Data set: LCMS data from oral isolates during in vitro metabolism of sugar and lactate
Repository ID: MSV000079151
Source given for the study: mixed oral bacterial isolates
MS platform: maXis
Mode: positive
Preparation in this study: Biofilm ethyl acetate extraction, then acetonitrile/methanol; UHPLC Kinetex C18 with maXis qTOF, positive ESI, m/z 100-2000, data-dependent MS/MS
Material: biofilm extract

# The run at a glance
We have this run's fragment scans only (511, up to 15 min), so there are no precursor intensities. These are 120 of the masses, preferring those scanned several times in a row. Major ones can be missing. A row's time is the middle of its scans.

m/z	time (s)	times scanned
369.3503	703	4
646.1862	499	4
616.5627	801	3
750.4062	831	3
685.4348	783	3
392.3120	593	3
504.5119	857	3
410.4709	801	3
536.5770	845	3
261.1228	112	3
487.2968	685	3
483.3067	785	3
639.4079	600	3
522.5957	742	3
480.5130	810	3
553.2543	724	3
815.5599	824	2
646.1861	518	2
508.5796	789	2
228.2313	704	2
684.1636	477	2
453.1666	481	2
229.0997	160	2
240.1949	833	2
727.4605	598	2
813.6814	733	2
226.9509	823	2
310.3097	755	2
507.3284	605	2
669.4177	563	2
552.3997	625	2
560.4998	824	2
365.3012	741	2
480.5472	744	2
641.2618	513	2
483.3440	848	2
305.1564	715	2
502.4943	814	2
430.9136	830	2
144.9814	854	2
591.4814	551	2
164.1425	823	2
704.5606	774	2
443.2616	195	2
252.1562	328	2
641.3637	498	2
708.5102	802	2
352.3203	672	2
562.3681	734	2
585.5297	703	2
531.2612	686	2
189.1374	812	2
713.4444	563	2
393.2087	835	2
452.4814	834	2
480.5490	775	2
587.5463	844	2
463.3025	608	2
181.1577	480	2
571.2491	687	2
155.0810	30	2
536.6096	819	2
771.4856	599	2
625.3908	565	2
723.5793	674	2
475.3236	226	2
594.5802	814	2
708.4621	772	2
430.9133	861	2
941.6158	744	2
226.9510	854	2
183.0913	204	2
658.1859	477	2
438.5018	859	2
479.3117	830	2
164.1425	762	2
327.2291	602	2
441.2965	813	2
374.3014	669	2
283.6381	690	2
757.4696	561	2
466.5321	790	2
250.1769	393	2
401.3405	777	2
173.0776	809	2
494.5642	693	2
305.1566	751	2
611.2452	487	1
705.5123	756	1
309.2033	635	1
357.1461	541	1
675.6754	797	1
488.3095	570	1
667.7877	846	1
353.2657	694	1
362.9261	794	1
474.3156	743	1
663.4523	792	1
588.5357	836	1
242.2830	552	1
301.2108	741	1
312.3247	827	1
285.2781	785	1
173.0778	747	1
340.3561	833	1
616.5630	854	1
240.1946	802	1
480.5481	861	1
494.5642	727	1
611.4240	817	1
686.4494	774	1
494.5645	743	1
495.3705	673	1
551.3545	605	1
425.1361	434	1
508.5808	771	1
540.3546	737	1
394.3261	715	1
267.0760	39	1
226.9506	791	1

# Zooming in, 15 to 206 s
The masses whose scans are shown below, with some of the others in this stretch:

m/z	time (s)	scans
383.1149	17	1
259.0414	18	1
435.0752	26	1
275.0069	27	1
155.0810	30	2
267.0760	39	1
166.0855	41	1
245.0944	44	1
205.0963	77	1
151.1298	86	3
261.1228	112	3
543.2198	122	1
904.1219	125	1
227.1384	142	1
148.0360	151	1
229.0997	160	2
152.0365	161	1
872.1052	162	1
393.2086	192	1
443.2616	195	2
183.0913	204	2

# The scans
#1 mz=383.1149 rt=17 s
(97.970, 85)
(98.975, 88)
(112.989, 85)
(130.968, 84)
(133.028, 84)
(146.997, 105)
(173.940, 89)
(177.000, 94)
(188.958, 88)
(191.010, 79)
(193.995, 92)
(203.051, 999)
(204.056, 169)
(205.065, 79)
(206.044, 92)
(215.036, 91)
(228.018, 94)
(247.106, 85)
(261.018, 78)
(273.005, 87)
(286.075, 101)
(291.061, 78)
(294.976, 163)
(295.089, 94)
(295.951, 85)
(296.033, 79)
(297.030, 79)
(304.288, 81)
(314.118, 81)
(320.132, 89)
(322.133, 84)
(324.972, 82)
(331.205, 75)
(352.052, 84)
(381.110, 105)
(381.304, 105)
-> Precursor loses C6H12O6 to 203.051. Ion formula probably C12H24NaO12+. A better scan would help confirm this. (p = 0.81)

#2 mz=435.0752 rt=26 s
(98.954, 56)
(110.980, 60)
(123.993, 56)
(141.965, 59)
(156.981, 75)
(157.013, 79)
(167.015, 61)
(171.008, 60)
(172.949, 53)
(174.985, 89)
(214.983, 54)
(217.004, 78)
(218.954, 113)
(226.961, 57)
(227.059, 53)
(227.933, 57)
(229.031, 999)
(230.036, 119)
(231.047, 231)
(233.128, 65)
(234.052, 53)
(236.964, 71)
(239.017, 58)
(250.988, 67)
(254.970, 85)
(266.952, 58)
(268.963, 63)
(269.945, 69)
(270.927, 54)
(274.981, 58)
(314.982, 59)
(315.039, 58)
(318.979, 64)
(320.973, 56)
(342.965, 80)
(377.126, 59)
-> Ion formula probably C14H20NaO14+. A better scan would help confirm this. (p = 0.88)

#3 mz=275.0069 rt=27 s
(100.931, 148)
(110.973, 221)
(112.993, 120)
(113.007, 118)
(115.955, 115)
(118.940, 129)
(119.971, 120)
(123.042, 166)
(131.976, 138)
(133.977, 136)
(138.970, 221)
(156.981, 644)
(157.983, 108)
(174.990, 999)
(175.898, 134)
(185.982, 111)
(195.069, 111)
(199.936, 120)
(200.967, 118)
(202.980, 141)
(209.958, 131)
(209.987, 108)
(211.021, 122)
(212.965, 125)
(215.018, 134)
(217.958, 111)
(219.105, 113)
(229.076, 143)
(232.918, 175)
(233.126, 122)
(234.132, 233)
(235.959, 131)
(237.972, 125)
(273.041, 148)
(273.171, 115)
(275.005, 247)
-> Reads as metal adduct ion. A better scan would help confirm this. (p = 0.80)

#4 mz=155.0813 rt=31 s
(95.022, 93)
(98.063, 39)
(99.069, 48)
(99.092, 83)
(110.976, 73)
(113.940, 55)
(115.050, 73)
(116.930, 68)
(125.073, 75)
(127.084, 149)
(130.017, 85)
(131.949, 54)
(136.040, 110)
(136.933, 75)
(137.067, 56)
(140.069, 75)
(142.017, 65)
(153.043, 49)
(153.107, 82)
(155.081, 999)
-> The ion is C7H11N2O2+. A better scan would help confirm this.

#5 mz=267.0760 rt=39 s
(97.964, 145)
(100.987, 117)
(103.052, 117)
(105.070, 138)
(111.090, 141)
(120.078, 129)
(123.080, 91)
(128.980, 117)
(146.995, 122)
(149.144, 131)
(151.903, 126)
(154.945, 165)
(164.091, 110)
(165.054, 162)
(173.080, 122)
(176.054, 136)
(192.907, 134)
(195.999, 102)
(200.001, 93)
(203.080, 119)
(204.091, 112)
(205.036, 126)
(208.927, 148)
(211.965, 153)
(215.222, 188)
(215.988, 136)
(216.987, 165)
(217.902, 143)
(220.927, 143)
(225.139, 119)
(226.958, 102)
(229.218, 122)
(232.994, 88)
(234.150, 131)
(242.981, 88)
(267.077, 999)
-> Ion formula probably C10H16N2NaO3S+. A better scan would help confirm this.

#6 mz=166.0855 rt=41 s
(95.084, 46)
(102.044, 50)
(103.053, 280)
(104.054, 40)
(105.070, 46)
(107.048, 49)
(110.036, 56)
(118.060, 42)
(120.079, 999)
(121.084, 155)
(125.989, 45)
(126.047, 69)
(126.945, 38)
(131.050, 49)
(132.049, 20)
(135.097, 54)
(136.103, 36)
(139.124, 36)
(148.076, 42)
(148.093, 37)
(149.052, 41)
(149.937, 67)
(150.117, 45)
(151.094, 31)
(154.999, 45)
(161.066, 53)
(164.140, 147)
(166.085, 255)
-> Precursor loses CH2O2 to 120.079. Likely formula C9H11NO2 ([M+H]+, ion C9H12NO2+). (p = 0.87)

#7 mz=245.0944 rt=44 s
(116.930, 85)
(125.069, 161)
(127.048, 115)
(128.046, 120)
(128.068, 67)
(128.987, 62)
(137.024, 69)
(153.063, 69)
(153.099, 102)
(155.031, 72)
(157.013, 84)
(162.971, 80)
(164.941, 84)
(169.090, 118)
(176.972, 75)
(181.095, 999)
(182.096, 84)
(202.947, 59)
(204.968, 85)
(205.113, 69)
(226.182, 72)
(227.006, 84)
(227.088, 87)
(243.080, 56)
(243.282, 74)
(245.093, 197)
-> Likely formula C10H16N2O3S ([M+H]+, ion C10H17N2O3S+). A better scan would help confirm this. (p = 0.79).
Chance of each structure for C10H16N2O3S [M+H]+:
Cyclo(L-Pro-OMet), C[S+]([O-])CCC1NC(=O)C2CCCN2C1=O (0.15)
none of these (0.85)

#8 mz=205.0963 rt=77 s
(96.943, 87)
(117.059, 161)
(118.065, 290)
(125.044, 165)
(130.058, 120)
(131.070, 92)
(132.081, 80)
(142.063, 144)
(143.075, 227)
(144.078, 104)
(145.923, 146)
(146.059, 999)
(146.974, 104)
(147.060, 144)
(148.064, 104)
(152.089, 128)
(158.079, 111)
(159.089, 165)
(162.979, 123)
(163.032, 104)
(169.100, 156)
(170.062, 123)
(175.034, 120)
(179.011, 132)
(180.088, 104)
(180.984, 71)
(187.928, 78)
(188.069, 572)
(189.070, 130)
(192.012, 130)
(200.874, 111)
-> Precursor loses NH3 to 188.069, CH2O2 to 159.089. Assigned ions: 188.069 C11H10NO2+, 146.059 C9H8NO+. Ion formula probably C11H13N2O2+.

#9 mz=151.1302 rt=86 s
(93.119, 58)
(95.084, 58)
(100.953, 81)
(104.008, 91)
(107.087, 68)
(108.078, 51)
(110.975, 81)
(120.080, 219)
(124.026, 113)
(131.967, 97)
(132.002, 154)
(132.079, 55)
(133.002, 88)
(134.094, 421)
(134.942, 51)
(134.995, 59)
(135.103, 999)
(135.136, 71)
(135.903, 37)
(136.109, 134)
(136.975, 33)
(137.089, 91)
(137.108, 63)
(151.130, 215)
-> Formula: undetermined. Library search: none.

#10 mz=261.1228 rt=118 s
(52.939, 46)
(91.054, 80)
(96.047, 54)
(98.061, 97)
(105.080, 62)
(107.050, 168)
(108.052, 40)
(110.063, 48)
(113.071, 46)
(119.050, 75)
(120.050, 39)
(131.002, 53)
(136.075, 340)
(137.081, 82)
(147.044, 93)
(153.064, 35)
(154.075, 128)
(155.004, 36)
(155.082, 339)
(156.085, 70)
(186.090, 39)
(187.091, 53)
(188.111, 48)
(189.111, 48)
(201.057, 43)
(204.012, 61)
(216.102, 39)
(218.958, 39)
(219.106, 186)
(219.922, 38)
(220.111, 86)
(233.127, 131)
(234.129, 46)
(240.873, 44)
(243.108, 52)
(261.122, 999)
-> Precursor loses H2O to 243.108, CO to 233.127, C2H5NO2 to 186.090. [M+H]+ of C14H16N2O3; a weak lead is cyclo(tyrosyl-prolyl), O=C1NC(Cc2ccc(O)cc2)C(=O)N2CCCC12 or something close to it. (p = 0.58)

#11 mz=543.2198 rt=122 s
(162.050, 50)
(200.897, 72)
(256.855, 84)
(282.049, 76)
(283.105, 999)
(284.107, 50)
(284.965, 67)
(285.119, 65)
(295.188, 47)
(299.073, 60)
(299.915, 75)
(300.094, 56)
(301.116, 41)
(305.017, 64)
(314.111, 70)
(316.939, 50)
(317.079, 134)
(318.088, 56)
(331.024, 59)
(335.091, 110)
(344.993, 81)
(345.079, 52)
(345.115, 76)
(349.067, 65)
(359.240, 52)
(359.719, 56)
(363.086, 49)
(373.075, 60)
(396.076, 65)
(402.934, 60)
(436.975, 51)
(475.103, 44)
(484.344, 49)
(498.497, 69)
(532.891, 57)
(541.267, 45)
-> The ion is C28H32N4NaO6+. A better scan would help confirm this. (p = 0.96)

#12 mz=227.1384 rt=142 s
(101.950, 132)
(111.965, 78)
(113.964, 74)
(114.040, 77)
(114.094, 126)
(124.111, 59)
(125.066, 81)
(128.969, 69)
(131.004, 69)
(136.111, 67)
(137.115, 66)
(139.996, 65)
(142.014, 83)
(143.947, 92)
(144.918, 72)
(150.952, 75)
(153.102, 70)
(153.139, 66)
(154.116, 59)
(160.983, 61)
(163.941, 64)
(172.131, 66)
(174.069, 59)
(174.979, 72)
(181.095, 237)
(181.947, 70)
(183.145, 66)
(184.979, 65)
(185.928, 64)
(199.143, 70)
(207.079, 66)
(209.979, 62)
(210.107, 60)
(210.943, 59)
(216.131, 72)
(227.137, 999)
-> Precursor loses CO to 199.143, CO2 to 183.145, C2H6O to 181.095. The ion is C11H19N2O3+. A better scan would help confirm this.

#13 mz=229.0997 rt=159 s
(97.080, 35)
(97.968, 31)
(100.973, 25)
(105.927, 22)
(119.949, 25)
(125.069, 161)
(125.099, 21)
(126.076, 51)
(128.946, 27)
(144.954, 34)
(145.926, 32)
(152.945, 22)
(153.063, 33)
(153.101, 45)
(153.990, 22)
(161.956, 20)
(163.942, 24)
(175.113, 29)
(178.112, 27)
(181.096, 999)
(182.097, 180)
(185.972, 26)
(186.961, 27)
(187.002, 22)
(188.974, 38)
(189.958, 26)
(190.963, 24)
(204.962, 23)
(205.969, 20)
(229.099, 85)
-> Precursor loses CH4S to 181.096. [M+H]+ of C10H16N2O2S; a weak lead is cyclo(methionylpropyl), CSCCC1NC(=O)C2CCCN2C1=O or something close to it. A better scan would help confirm this. (p = 0.55)

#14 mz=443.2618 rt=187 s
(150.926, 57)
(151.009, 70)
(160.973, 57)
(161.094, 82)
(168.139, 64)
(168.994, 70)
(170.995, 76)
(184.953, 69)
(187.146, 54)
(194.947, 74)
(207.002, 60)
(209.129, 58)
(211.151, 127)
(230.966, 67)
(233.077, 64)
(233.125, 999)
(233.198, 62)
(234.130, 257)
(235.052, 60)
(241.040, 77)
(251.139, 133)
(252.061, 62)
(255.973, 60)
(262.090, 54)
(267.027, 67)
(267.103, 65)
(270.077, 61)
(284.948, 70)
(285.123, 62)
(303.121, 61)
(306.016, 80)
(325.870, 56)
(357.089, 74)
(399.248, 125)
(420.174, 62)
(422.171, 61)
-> The ion is C22H36N4NaO4+. A better scan would help confirm this. (p = 0.94)

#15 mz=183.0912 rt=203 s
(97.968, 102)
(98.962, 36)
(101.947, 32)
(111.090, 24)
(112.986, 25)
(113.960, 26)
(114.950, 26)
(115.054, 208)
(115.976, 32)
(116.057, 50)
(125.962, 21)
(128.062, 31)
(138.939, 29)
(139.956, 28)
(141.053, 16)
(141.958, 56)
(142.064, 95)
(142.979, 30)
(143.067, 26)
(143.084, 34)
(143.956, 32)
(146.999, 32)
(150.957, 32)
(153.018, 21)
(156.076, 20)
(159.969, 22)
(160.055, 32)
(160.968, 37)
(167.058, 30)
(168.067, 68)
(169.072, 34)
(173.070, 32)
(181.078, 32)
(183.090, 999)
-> Peaks explained: 167.058 C11H7N2+, 143.084 C11H11+, 142.064 C10H8N+, 115.054 C9H7+. Ion formula probably C12H11N2+.

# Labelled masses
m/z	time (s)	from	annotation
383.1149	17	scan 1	tentatively C12H24NaO12+
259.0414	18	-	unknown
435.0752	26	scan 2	tentatively C14H20NaO14+
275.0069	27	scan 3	probably a metal adduct ion
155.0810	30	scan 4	probably C7H11N2O2+
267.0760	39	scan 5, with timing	probably [M+Na]+ of the molecule that gives 245.0944 (C10H16N2O3S)
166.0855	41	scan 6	probably C9H11NO2 [M+H]+
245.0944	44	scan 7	probably C10H16N2O3S [M+H]+
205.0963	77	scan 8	tentatively C11H13N2O2+
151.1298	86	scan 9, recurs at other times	unknown (perhaps background, or a peak's tail)
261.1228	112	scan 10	tentatively cyclo(tyrosyl-prolyl) or an isomer, C14H16N2O3 [M+H]+
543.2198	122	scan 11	probably C28H32N4NaO6+
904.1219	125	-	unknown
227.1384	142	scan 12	probably C11H19N2O3+
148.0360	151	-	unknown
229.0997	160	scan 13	tentatively cyclo(methionylpropyl) or an isomer, C10H16N2O2S [M+H]+
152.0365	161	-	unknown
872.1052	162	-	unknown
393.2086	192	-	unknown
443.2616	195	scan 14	probably C22H36N4NaO4+
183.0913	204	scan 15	tentatively C12H11N2+

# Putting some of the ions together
- At 44 s, 2 masses probably come from one molecule, C10H16N2O3S: 245.0944 [M+H]+ and 267.0760 [M+Na]+.